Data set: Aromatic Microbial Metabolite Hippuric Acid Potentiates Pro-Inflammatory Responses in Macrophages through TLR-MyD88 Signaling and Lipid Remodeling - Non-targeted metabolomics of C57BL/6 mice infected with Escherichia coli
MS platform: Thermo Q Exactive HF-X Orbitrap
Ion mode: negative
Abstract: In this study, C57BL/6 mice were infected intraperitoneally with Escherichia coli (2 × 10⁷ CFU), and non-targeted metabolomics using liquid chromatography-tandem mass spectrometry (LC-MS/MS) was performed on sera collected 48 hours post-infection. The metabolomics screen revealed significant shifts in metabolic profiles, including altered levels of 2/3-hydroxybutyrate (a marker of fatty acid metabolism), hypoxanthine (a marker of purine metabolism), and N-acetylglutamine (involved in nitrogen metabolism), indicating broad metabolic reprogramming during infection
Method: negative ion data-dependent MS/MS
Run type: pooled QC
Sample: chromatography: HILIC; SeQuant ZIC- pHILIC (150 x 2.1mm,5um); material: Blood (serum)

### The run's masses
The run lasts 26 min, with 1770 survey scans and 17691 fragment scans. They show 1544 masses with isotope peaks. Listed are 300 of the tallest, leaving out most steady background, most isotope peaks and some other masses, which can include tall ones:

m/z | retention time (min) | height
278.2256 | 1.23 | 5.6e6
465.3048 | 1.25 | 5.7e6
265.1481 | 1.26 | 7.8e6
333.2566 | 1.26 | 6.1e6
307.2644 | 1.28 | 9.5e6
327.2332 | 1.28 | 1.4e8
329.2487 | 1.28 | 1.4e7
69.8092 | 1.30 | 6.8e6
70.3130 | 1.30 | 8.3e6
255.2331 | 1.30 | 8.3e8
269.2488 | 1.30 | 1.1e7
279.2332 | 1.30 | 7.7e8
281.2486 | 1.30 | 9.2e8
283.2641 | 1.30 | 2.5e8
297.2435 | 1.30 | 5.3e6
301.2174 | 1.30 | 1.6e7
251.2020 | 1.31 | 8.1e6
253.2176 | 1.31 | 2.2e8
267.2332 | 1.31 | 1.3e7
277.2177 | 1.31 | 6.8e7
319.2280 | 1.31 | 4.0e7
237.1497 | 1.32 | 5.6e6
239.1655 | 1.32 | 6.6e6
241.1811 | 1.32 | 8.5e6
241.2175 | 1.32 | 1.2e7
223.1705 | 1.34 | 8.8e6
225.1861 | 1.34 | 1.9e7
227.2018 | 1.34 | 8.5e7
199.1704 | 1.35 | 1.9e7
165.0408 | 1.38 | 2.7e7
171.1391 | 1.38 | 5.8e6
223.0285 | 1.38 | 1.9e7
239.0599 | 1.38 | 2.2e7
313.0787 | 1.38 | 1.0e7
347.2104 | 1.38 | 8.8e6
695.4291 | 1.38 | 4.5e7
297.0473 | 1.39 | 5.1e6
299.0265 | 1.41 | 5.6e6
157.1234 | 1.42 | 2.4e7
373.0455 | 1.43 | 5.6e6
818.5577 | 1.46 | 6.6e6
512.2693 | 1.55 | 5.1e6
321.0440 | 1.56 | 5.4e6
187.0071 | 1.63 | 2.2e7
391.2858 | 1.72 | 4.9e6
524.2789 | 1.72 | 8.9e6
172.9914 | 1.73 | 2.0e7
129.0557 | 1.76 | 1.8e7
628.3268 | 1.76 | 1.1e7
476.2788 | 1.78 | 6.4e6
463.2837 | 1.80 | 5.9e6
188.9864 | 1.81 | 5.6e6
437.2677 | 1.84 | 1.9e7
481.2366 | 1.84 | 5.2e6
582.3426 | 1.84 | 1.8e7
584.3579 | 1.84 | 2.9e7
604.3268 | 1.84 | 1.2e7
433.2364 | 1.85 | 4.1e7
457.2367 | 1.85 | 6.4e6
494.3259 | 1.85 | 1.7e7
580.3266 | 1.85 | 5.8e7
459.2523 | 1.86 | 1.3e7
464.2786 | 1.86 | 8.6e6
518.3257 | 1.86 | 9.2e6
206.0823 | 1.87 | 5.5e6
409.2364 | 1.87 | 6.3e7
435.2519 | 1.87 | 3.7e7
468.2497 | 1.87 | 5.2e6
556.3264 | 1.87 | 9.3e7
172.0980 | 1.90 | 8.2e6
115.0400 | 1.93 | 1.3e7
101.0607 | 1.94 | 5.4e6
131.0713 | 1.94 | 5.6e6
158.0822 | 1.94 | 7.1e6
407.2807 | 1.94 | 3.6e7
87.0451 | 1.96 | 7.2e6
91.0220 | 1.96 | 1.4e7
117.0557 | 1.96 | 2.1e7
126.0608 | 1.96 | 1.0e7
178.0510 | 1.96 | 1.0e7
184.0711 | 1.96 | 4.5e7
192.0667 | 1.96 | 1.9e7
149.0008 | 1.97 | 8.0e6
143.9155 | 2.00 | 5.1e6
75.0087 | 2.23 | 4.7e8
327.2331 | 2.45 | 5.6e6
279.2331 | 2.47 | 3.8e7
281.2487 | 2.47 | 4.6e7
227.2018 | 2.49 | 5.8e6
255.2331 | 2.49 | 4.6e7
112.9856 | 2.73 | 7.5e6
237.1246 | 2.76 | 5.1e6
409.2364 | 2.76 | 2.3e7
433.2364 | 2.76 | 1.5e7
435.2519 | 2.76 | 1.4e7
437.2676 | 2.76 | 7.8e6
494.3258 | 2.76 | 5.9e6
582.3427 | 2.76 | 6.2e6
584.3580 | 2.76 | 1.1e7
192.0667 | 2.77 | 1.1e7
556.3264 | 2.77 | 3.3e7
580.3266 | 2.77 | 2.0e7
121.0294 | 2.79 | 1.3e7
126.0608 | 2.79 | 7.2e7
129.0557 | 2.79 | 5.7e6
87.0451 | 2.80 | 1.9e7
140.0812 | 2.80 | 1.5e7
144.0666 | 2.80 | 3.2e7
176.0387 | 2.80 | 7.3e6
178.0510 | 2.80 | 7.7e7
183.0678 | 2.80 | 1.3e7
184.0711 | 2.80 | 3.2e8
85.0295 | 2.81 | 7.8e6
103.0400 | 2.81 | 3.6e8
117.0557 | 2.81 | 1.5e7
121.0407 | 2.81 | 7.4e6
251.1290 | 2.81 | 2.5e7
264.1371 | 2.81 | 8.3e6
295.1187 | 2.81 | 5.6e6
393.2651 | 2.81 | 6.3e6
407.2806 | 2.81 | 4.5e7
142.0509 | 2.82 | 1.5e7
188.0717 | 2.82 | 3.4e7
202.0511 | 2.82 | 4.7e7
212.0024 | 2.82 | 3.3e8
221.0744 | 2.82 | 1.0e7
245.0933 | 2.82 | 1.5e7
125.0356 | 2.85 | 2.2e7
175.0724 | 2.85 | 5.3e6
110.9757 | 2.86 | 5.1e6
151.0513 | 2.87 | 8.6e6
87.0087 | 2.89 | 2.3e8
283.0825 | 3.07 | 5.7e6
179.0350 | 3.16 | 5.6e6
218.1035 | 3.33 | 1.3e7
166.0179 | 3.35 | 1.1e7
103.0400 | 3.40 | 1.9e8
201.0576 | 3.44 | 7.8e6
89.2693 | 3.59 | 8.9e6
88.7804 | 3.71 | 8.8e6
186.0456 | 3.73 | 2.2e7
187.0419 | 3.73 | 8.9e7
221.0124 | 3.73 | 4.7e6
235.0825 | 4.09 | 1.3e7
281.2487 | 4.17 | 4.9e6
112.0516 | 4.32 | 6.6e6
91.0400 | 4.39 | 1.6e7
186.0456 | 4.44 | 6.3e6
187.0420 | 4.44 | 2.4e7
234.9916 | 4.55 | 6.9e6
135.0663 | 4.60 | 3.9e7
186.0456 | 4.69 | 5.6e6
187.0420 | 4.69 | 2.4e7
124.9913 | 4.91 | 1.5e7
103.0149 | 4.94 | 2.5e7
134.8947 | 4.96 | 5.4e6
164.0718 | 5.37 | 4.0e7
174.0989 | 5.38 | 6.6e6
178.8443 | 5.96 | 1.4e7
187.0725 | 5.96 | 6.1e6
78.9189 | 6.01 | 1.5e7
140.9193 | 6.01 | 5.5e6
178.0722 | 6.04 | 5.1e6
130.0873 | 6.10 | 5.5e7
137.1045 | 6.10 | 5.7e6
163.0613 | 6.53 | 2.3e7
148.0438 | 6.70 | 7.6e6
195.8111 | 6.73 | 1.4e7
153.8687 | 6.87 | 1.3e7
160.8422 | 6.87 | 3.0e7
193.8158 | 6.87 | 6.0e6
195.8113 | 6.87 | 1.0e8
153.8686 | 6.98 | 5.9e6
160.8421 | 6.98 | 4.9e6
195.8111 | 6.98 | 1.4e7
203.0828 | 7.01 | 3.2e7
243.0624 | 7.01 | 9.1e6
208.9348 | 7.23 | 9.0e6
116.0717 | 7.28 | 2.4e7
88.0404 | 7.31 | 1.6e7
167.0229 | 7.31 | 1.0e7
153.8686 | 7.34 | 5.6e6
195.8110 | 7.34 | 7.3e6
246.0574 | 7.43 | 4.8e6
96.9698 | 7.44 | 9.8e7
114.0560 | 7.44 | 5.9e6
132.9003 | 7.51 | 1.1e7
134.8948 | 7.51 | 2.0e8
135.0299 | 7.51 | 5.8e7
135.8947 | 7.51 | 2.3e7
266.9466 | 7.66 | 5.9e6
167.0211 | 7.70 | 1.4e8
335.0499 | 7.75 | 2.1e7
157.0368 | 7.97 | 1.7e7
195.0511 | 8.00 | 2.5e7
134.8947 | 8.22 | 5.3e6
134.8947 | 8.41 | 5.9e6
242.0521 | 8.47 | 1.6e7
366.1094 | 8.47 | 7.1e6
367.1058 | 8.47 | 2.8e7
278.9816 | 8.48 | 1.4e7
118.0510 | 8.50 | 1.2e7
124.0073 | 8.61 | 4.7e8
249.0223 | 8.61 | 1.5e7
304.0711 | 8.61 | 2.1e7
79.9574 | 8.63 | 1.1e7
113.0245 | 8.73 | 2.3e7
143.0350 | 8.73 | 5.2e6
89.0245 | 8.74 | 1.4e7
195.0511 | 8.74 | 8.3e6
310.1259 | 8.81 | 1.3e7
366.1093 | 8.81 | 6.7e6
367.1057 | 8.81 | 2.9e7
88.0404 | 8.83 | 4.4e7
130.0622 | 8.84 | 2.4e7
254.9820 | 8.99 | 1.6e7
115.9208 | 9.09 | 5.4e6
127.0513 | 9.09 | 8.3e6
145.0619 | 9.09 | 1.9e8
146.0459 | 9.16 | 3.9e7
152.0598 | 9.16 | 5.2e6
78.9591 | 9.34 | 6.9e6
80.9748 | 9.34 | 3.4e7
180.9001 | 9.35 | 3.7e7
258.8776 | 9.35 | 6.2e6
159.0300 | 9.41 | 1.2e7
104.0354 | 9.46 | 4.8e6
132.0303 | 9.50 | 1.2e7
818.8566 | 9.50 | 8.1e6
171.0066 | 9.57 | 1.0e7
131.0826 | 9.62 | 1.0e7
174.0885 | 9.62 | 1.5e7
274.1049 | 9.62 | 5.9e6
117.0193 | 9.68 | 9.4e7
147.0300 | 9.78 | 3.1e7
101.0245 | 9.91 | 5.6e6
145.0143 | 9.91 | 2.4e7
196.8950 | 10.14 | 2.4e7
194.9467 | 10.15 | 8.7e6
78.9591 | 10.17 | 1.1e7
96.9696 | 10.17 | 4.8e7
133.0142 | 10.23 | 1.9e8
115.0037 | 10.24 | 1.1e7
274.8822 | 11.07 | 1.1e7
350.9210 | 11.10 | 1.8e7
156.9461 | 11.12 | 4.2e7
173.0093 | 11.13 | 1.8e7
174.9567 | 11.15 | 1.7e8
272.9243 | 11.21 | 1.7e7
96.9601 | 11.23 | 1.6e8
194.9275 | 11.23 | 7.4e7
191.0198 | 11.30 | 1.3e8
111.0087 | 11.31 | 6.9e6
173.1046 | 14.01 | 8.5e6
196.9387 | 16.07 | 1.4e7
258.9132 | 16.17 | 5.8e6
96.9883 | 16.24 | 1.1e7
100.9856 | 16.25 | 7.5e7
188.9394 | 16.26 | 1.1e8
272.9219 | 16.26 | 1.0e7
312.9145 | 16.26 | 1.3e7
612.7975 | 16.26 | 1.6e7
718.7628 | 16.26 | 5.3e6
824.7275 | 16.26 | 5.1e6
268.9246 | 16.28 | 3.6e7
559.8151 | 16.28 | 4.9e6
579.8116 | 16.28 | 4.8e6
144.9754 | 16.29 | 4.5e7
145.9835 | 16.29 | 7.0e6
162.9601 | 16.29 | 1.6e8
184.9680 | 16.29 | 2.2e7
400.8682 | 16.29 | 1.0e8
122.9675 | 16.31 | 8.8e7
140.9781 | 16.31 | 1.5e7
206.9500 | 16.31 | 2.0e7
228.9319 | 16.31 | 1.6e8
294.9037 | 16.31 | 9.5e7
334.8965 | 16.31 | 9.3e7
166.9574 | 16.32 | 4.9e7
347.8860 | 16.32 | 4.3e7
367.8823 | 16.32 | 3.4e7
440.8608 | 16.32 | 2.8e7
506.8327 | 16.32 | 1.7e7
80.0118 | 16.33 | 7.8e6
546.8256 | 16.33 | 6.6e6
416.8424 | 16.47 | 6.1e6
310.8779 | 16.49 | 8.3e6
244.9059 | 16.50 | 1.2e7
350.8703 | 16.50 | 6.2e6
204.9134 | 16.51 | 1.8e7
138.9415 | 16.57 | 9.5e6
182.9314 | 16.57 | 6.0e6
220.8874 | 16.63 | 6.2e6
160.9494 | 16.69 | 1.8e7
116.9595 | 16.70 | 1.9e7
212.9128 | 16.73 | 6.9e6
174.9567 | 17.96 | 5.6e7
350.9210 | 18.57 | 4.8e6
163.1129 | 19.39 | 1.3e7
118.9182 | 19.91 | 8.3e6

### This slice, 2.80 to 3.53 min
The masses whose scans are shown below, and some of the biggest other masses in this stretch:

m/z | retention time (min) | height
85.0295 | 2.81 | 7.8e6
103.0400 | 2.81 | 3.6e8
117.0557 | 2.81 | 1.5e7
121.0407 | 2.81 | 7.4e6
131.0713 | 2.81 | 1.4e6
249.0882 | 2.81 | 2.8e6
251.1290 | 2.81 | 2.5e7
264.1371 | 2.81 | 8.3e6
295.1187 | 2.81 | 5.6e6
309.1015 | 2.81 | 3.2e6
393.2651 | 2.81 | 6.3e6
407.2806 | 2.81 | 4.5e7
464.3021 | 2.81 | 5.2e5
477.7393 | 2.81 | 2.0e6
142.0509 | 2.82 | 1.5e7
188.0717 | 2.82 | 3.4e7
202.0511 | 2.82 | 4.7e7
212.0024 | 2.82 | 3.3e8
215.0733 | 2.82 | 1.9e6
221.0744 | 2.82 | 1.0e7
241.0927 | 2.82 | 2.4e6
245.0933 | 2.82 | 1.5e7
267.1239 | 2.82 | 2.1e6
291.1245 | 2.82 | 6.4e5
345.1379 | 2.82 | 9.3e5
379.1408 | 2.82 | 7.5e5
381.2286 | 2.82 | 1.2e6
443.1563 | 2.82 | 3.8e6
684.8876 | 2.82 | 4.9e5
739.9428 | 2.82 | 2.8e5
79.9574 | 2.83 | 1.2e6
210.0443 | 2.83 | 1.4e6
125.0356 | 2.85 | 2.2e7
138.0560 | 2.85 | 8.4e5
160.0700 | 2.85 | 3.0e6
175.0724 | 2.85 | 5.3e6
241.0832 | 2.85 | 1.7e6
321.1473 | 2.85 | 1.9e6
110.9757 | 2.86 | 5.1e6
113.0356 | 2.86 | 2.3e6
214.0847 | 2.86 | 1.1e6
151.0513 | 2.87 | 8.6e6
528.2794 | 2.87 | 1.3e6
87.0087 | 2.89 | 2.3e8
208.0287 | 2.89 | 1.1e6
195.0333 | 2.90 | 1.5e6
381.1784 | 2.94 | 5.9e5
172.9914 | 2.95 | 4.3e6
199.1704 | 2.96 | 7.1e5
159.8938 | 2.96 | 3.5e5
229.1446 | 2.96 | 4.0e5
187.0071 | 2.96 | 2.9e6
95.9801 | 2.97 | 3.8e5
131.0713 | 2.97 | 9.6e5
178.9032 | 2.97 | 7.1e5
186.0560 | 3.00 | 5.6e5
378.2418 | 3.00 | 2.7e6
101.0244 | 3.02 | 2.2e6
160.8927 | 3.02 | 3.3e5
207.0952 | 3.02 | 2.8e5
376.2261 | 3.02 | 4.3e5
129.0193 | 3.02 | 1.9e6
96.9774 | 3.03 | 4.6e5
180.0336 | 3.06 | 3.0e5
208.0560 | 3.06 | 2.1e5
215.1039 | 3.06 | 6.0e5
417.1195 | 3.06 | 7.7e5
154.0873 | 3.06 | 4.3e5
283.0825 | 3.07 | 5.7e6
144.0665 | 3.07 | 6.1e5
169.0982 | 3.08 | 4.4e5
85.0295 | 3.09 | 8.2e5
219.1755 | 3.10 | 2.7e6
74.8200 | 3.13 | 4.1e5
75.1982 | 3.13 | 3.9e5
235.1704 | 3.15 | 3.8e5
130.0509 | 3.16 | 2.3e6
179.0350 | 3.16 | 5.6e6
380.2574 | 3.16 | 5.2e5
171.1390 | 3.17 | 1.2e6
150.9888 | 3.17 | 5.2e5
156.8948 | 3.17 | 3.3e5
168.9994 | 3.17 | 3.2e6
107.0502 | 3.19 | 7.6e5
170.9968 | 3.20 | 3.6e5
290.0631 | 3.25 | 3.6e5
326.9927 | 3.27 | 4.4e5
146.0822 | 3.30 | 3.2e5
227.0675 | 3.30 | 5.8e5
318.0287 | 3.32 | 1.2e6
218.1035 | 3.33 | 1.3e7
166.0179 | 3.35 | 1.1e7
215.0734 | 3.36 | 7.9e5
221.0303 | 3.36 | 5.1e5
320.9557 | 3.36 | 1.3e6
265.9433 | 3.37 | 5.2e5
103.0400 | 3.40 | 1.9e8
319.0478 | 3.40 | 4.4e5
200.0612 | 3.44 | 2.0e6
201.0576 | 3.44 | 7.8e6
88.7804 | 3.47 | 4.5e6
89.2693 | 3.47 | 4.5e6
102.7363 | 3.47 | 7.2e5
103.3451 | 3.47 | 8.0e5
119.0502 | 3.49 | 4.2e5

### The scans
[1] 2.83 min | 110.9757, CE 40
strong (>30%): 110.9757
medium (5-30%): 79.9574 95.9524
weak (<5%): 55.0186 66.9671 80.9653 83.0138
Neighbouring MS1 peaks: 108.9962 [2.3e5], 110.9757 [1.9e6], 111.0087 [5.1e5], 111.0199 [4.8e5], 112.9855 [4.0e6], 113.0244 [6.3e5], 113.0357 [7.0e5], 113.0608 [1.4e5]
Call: Likely Methyl bisulfate, COS(=O)(=O)O (CH4O4S, [M-H]-). Class: Organic sulfuric acids and derivatives.
Structure candidates for CH4O4S [M-H]-, most likely first:
- Methyl bisulfate, COS(=O)(=O)O (0.81)
- other (0.19)
Assigned peaks:
- 80.9653 = HO3S-
- 110.9757 = precursor

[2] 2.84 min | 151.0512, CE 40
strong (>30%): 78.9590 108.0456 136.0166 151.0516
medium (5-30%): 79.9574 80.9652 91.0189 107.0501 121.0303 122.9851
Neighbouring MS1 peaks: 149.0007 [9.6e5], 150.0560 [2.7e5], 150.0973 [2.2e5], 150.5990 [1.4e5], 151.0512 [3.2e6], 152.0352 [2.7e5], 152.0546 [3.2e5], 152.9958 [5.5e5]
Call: The ion is C7H7N2O2-.

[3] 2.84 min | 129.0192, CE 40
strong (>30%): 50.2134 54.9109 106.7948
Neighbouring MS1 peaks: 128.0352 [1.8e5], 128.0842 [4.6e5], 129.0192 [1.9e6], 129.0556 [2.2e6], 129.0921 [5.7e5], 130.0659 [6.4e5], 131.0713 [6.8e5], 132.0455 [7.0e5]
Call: Best ion formula, uncertain: C5H5O4-. Possibly formed in the source. The spectrum may be mixed.

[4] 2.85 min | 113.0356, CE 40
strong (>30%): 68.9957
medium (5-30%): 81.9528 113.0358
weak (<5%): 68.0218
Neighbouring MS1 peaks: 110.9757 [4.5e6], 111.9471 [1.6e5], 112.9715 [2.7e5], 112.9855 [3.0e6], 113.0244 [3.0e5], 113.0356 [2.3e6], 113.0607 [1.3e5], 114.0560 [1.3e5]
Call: Best ion formula, uncertain: C4H5N2O2-. Some main peaks are unassigned, so the spectrum may be mixed. The spectrum may be mixed.

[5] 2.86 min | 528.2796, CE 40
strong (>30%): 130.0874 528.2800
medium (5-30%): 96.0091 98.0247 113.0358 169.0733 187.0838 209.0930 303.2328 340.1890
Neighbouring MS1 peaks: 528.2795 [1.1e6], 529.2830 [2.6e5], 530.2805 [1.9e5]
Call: Formula: undetermined. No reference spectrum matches.

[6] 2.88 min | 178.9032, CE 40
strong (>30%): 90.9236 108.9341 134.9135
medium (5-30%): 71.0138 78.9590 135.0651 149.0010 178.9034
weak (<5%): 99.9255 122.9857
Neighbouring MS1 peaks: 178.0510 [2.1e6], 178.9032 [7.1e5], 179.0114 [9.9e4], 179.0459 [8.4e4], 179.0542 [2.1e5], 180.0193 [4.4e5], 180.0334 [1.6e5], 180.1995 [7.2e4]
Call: Likely inorganic or metal-containing ion.

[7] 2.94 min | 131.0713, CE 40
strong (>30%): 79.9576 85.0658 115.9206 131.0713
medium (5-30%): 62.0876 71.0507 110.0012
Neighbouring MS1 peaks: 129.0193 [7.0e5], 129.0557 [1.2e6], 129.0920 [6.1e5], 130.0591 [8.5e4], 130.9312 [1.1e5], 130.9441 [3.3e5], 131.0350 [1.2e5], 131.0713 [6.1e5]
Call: The ion is C6H11O3-.
Assigned peaks:
- 71.0507 = C4H7O-
- 85.0658 = C5H9O-
- 131.0713 = precursor

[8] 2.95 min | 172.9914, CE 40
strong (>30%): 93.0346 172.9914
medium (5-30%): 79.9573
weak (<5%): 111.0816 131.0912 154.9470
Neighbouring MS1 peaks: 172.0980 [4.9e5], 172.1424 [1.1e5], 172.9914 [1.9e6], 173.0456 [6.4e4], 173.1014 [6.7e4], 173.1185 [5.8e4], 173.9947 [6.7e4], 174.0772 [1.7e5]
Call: Phenylsulfate, O=S(=O)(O)Oc1ccccc1; C6H6O4S, [M-H]-. No standard was run.
Structure candidates for C6H6O4S [M-H]-, most likely first:
- Phenylsulfate, O=S(=O)(O)Oc1ccccc1 (0.91)
- other (0.09)
Assigned peaks:
- 93.0346 = C6H5O- (piece *Oc1ccccc1)
- 172.9914 = precursor

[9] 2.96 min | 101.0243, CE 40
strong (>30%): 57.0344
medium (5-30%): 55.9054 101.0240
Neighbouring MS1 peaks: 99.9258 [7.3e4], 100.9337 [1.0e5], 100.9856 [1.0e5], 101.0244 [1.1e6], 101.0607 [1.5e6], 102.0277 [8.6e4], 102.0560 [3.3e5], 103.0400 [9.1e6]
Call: The ion is C4H5O3-. Possibly formed in the source.
Assigned peaks:
- 57.0344 = C3H5O-
- 101.0240 = precursor

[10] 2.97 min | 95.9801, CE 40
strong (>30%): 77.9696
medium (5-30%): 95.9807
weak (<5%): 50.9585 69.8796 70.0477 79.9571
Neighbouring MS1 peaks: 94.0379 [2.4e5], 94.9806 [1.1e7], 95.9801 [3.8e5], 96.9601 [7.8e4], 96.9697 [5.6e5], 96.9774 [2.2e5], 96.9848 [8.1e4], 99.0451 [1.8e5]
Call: Likely inorganic or metal-containing ion.

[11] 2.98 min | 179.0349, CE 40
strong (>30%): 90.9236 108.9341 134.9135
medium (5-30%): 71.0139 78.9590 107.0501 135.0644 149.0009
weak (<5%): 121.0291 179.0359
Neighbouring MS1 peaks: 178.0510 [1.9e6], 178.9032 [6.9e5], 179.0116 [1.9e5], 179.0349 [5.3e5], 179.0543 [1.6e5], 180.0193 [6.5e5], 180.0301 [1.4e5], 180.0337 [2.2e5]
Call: Likely formula C9H8O4 ([M-H]-, ion C9H7O4-). Some main peaks are unassigned, so the spectrum may be mixed. The spectrum may be mixed.

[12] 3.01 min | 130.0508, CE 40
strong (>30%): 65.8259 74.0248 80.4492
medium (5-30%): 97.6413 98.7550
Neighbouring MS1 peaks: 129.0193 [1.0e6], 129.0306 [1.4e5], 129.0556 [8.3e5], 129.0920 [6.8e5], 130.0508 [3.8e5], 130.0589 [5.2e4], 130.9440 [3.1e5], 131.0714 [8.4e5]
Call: The ion is C5H8NO3-. This scan alone may not settle the call.

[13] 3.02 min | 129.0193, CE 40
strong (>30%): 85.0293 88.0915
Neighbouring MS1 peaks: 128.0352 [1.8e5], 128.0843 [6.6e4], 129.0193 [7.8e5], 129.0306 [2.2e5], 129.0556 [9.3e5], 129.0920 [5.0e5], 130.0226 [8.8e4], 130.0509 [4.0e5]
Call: Likely formula C5H6O4 ([M-H]-, ion C5H5O4-). This scan alone may not settle the call. The spectrum may be mixed.
Assigned peaks:
- 85.0293 = C4H5O2-

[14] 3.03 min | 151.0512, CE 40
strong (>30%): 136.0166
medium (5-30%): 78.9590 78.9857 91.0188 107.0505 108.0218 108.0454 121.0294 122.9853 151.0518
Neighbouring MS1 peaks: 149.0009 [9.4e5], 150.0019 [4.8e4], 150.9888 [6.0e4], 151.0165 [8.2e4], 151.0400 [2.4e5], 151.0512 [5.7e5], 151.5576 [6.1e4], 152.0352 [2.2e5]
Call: Likely formula C7H8N2O2 ([M-H]-, ion C7H7N2O2-). Some main peaks are unassigned, so the spectrum may be mixed.

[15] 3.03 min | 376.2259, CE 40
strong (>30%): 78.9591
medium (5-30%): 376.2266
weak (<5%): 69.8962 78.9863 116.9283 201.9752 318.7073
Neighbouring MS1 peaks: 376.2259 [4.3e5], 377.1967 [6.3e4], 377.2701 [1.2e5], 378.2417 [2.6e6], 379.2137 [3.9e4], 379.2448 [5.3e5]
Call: Best ion formula, uncertain: C18H35NO5P-.
Assigned peaks:
- 78.9591 = O3P-
- 376.2266 = precursor

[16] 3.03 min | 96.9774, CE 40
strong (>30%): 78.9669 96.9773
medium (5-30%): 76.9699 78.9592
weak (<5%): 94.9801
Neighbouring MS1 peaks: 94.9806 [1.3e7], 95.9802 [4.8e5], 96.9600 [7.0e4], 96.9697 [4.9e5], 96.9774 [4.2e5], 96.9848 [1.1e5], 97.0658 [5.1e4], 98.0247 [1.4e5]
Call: Likely inorganic or metal-containing ion. The spectrum may be mixed.

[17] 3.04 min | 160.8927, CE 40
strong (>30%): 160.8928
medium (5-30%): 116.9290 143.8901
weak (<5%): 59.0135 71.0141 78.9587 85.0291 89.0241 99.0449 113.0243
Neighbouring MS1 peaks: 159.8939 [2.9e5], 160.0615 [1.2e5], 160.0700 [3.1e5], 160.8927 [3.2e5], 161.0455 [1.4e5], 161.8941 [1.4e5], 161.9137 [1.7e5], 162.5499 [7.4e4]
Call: Formula: undetermined. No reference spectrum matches.

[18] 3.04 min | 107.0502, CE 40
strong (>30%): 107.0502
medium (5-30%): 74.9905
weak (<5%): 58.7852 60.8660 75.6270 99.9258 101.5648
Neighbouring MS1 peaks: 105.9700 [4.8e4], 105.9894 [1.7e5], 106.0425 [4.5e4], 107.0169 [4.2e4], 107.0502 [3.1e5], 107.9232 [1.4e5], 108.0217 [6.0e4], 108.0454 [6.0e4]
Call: Best ion formula, uncertain: C7H7O-. Possibly formed in the source.

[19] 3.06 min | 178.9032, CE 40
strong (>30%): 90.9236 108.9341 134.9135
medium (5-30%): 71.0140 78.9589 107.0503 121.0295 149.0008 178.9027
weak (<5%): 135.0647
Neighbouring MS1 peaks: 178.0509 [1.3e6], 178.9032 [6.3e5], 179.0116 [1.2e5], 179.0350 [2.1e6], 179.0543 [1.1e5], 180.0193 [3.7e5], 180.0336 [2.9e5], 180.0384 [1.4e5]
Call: Likely inorganic or metal-containing ion. This scan alone may not settle the call. The spectrum may be mixed.

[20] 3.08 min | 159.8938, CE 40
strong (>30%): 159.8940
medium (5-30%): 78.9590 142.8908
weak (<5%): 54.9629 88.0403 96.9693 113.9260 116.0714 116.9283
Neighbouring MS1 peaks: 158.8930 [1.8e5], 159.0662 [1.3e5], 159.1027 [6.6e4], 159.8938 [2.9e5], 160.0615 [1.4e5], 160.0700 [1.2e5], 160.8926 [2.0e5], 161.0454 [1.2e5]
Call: Likely inorganic or metal-containing ion.

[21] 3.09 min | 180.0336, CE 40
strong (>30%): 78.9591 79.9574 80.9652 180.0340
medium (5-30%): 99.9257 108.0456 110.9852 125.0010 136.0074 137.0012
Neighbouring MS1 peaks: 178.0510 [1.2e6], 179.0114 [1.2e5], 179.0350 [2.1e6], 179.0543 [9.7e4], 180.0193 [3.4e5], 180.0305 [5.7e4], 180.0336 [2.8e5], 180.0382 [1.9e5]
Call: Formula: undetermined. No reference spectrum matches. The spectrum may be mixed.

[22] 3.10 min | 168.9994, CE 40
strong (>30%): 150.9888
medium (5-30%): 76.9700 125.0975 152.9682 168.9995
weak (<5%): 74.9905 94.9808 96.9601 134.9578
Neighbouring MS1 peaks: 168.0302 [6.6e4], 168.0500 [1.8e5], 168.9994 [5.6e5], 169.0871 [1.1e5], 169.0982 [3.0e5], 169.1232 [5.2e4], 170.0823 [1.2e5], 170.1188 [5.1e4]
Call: Likely inorganic or metal-containing ion. This scan alone may not settle the call.

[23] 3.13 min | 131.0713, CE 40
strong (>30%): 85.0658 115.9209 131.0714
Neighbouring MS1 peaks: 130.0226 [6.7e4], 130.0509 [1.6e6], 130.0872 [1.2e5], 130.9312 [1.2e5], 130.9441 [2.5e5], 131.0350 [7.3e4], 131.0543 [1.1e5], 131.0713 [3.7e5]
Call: The ion is C6H11O3-. This scan alone may not settle the call. The spectrum may be mixed.
Assigned peaks:
- 85.0658 = C5H9O-
- 131.0714 = precursor

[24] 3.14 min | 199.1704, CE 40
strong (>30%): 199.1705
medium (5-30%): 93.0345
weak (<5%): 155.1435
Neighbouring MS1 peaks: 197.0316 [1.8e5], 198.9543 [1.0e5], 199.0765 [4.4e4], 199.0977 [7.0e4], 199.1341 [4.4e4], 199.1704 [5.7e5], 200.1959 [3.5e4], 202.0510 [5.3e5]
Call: The ion is C12H23O2-. This scan alone may not settle the call.

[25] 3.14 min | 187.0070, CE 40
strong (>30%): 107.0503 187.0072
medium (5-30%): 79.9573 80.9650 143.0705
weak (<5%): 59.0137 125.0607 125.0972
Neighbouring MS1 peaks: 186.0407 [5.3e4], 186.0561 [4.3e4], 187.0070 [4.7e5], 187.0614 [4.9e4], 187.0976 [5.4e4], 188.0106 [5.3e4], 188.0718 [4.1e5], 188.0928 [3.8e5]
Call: Likely p-Cresol sulfate, Cc1ccc(OS(=O)(=O)O)cc1 (C7H8O4S, [M-H]-). Class: Organic sulfuric acids and derivatives.
Structure candidates for C7H8O4S [M-H]-, most likely first:
- p-Cresol sulfate, Cc1ccc(OS(=O)(=O)O)cc1 (0.73)
- o-cresol sulfate, Cc1ccccc1OS(=O)(=O)O (0.05)
- other (0.22)
Assigned peaks:
- 80.9650 = HO3S-
- 107.0503 = C7H7O- (piece *Oc1ccc(C)cc1)
- 187.0072 = precursor

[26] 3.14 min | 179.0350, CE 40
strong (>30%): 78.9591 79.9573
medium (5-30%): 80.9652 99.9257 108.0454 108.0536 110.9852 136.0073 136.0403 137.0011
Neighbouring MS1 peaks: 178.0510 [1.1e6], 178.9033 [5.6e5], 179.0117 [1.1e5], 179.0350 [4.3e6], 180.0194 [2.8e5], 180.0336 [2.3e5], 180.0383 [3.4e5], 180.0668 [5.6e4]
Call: Best ion formula, uncertain: C9H7O4-. Some main peaks are unassigned, so the spectrum may be mixed.

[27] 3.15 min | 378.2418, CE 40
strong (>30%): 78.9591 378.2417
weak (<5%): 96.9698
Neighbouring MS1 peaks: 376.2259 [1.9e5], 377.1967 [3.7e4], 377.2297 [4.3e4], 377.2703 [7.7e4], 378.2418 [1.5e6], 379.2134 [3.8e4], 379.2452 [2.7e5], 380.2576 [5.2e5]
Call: Likely the lipid SPBP 18:1;O2 (C18H38NO5P, [M-H]-).
Assigned peaks:
- 78.9591 = O3P-
- 378.2417 = precursor

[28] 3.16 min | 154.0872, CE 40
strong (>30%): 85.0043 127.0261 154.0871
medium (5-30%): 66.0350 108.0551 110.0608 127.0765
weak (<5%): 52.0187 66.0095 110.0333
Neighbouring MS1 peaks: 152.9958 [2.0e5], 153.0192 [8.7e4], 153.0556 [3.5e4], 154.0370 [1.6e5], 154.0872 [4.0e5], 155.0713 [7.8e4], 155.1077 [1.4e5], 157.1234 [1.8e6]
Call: Formula: undetermined. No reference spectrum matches.

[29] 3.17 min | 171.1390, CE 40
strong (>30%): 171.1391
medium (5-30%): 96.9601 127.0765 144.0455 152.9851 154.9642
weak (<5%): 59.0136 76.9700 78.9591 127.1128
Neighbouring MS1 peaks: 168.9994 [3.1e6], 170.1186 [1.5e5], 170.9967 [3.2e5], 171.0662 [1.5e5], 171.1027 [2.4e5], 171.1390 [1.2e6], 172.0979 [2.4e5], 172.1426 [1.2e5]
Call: Likely formula C10H20O2 ([M-H]-, ion C10H19O2-).

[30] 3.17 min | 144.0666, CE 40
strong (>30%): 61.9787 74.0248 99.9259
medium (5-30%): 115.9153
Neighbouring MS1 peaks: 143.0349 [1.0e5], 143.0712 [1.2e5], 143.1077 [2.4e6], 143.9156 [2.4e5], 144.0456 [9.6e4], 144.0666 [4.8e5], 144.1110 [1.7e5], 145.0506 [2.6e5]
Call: Likely formula C6H11NO3 ([M-H]-, ion C6H10NO3-). The spectrum may be mixed.

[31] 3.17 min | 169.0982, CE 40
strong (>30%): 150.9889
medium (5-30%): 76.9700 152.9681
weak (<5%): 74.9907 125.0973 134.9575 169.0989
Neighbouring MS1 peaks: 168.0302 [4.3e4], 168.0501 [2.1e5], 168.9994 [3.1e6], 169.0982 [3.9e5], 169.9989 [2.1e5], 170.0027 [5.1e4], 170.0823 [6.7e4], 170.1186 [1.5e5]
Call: Best ion formula, uncertain: C8H13N2O2-. Another ion of the same compound would help confirm this. Some main peaks are unassigned, so the spectrum may be mixed. The spectrum may be mixed.

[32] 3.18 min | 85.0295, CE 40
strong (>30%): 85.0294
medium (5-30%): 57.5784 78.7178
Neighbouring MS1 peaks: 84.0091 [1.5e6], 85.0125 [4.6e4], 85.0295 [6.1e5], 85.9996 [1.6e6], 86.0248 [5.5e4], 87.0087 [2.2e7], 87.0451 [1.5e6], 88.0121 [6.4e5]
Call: The ion is C4H5O2-. This scan alone may not settle the call.

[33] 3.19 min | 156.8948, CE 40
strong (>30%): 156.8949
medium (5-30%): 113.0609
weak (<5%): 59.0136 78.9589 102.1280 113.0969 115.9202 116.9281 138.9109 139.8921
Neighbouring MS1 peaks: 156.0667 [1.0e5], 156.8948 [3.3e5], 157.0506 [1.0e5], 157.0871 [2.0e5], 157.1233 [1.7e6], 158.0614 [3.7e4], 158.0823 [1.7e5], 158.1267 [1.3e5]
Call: Likely inorganic or metal-containing ion. The spectrum may be mixed.

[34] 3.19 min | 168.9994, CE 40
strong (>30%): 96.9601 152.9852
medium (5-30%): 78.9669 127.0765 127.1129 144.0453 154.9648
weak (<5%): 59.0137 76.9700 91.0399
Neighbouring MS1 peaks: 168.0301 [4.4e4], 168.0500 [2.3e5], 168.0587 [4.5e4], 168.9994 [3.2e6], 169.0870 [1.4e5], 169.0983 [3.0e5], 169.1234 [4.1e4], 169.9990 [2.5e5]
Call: Likely inorganic or metal-containing ion.

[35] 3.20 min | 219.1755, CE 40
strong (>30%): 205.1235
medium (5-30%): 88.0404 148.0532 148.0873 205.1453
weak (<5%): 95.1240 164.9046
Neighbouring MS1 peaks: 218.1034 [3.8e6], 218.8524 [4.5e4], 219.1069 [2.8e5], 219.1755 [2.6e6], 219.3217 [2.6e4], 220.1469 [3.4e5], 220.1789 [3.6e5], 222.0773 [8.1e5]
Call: Best ion formula, uncertain: C15H23O-. This scan alone may not settle the call. Some main peaks are unassigned, so the spectrum may be mixed.

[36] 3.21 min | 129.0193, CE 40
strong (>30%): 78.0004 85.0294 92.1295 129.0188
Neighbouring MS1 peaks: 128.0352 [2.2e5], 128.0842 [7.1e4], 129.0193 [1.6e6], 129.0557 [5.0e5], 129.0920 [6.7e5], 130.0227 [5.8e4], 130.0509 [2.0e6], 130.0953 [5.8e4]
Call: Likely formula C5H6O4 ([M-H]-, ion C5H5O4-).
Assigned peaks:
- 85.0294 = C4H5O2-
- 129.0188 = precursor

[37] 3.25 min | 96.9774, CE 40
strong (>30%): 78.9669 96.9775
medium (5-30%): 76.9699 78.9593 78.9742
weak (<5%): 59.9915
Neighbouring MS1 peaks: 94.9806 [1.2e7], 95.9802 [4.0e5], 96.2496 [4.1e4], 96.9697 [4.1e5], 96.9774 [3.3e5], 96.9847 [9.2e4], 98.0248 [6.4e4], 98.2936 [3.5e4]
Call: Likely inorganic or metal-containing ion. The spectrum may be mixed.

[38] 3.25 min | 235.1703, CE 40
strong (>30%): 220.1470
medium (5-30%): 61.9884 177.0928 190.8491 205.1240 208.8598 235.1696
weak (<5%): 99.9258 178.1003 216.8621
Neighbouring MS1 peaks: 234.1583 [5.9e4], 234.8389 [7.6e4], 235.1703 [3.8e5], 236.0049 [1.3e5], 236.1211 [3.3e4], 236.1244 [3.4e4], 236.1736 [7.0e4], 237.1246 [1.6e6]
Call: Formula candidates: C15H23O2- 0.82. Top candidate: [M-H]- of C15H24O2. Under C15H23O2-: fragment formulas: 205.1240 C13H17O2-, 177.0928 C11H13O2-. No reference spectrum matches.

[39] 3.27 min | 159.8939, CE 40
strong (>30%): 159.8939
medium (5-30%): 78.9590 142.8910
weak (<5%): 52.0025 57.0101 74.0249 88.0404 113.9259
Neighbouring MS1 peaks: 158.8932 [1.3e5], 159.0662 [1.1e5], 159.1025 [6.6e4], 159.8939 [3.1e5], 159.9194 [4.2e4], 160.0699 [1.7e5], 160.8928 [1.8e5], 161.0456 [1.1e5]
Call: Likely inorganic or metal-containing ion.

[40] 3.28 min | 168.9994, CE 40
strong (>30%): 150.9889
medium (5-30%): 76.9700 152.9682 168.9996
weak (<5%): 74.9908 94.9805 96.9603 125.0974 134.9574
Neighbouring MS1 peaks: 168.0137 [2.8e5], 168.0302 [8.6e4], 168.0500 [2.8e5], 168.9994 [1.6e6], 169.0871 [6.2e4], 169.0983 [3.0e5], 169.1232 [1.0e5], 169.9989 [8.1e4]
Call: Likely inorganic or metal-containing ion. This scan alone may not settle the call.

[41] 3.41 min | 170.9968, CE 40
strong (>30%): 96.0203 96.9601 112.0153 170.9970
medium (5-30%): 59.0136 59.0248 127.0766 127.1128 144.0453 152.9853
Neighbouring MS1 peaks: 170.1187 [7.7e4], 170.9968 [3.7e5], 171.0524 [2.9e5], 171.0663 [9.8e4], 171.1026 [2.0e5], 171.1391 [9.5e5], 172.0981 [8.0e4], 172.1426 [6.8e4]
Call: The ion is C3H7O6S-. The spectrum may be mixed.

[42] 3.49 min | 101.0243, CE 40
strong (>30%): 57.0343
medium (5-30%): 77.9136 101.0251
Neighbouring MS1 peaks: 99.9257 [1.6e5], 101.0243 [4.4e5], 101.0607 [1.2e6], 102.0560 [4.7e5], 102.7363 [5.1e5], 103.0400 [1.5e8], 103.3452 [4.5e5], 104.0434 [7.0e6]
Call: The ion is C4H5O3-. This scan alone may not settle the call. The spectrum may be mixed.
Assigned peaks:
- 57.0343 = C3H5O-
- 101.0251 = precursor

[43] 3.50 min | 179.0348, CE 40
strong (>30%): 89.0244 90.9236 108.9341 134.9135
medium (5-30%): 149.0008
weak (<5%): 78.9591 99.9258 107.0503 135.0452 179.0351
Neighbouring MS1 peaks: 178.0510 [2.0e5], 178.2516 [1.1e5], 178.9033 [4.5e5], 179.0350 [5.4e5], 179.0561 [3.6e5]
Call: The ion is C9H7O4-. Some main peaks are unassigned, so the spectrum may be mixed. The spectrum may be mixed.

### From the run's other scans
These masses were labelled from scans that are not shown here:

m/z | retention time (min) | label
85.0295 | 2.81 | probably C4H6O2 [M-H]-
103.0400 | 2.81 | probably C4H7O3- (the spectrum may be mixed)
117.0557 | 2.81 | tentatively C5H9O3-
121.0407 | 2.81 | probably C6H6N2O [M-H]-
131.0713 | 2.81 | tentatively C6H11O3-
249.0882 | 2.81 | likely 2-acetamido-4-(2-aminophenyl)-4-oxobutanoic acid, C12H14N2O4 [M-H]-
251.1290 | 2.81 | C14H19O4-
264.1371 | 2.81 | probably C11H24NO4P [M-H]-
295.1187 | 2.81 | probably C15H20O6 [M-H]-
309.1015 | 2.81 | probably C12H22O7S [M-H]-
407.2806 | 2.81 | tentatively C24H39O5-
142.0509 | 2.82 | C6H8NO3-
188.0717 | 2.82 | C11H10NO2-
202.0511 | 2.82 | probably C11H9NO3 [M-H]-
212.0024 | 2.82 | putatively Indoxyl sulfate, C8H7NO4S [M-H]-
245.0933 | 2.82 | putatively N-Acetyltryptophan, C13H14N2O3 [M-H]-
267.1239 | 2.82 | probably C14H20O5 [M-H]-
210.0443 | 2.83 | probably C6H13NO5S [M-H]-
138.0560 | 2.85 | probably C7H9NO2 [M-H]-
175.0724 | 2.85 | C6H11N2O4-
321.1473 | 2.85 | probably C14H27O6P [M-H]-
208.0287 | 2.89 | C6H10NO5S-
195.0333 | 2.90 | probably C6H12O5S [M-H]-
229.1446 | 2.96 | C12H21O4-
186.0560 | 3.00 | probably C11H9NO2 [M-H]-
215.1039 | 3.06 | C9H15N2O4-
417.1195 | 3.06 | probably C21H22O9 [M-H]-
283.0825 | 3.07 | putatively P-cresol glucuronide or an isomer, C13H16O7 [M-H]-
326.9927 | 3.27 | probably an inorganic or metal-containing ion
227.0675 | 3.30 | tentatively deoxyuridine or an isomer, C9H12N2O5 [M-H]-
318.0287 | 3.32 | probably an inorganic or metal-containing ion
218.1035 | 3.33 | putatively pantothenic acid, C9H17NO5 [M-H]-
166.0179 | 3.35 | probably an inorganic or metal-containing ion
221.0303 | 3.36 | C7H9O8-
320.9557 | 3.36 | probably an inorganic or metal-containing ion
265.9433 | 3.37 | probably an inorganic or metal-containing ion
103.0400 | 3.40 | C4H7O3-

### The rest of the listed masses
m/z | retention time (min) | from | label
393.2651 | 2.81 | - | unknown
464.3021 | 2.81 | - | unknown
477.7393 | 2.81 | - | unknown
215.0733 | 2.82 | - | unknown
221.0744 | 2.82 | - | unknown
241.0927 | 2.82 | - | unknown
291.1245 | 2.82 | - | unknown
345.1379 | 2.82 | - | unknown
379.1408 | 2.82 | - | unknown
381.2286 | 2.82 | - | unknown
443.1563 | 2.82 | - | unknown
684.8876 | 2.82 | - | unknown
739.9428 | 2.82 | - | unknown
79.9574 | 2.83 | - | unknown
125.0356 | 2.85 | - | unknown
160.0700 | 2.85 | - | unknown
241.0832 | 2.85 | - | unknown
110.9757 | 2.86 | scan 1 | likely Methyl bisulfate, CH4O4S [M-H]-
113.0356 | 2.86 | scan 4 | tentatively C4H5N2O2- (the spectrum may be mixed)
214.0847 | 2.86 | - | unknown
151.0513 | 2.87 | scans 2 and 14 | probably C7H8N2O2 [M-H]- (the spectrum may be mixed)
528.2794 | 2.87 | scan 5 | unknown
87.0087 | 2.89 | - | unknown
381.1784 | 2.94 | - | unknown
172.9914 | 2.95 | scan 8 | Phenylsulfate, C6H6O4S [M-H]-
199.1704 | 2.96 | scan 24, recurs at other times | probably C12H23O2- (perhaps background, or a peak's tail)
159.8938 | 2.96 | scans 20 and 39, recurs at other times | probably an inorganic or metal-containing ion (perhaps background, or a peak's tail)
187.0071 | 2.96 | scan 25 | likely p-Cresol sulfate, C7H8O4S [M-H]-
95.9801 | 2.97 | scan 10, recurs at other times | probably an inorganic or metal-containing ion (perhaps background, or a peak's tail)
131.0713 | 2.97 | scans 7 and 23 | C6H11O3-
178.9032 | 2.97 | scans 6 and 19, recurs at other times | probably an inorganic or metal-containing ion (perhaps background, or a peak's tail)
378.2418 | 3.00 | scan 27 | likely SPBP 18:1;O2, C18H38NO5P [M-H]-
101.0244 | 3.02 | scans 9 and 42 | probably C4H5O3-
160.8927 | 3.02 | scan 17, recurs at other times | unknown (perhaps background, or a peak's tail)
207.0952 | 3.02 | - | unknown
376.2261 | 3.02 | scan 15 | tentatively C18H35NO5P-
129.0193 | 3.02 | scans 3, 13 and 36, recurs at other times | probably C5H6O4 [M-H]- (the spectrum may be mixed) (perhaps background, or a peak's tail)
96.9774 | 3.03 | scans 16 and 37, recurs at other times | probably an inorganic or metal-containing ion (perhaps background, or a peak's tail)
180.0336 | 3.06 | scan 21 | unknown
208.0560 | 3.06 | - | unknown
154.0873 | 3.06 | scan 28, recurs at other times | unknown (perhaps background, or a peak's tail)
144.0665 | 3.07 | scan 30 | probably C6H11NO3 [M-H]- (the spectrum may be mixed)
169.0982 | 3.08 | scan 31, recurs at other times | tentatively C8H13N2O2- (the spectrum may be mixed) (perhaps background, or a peak's tail)
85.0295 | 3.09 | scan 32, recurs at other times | probably C4H5O2- (perhaps background, or a peak's tail)
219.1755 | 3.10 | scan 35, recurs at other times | tentatively C15H23O- (the spectrum may be mixed) (perhaps background, or a peak's tail)
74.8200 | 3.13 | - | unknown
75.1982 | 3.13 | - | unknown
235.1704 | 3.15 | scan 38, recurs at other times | unknown (perhaps background, or a peak's tail)
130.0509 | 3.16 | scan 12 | probably C5H8NO3-
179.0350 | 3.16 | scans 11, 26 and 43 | probably C9H8O4 [M-H]- (the spectrum may be mixed)
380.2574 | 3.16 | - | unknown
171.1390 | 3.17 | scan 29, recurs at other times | probably C10H20O2 [M-H]- (perhaps background, or a peak's tail)
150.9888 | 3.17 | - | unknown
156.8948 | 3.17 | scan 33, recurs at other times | probably an inorganic or metal-containing ion (perhaps background, or a peak's tail)
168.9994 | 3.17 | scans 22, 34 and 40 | probably an inorganic or metal-containing ion
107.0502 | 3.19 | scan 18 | tentatively C7H7O-
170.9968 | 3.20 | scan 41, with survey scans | probably an isotope peak of 168.9994, and not the ion that its scan alone suggests
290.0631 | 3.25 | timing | probably [M+NO3]- of the molecule that gives 227.0675 (tentatively deoxyuridine or an isomer)
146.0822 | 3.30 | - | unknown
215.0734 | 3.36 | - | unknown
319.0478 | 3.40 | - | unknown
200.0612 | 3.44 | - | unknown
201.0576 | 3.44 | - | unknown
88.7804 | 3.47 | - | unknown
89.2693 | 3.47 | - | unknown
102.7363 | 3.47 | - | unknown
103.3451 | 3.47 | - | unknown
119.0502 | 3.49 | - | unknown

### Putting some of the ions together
- At 3.30 min, 2 masses probably come from one molecule, tentatively deoxyuridine or an isomer (C9H12N2O5): 227.0675 [M-H]- and 290.0631 [M+NO3]-.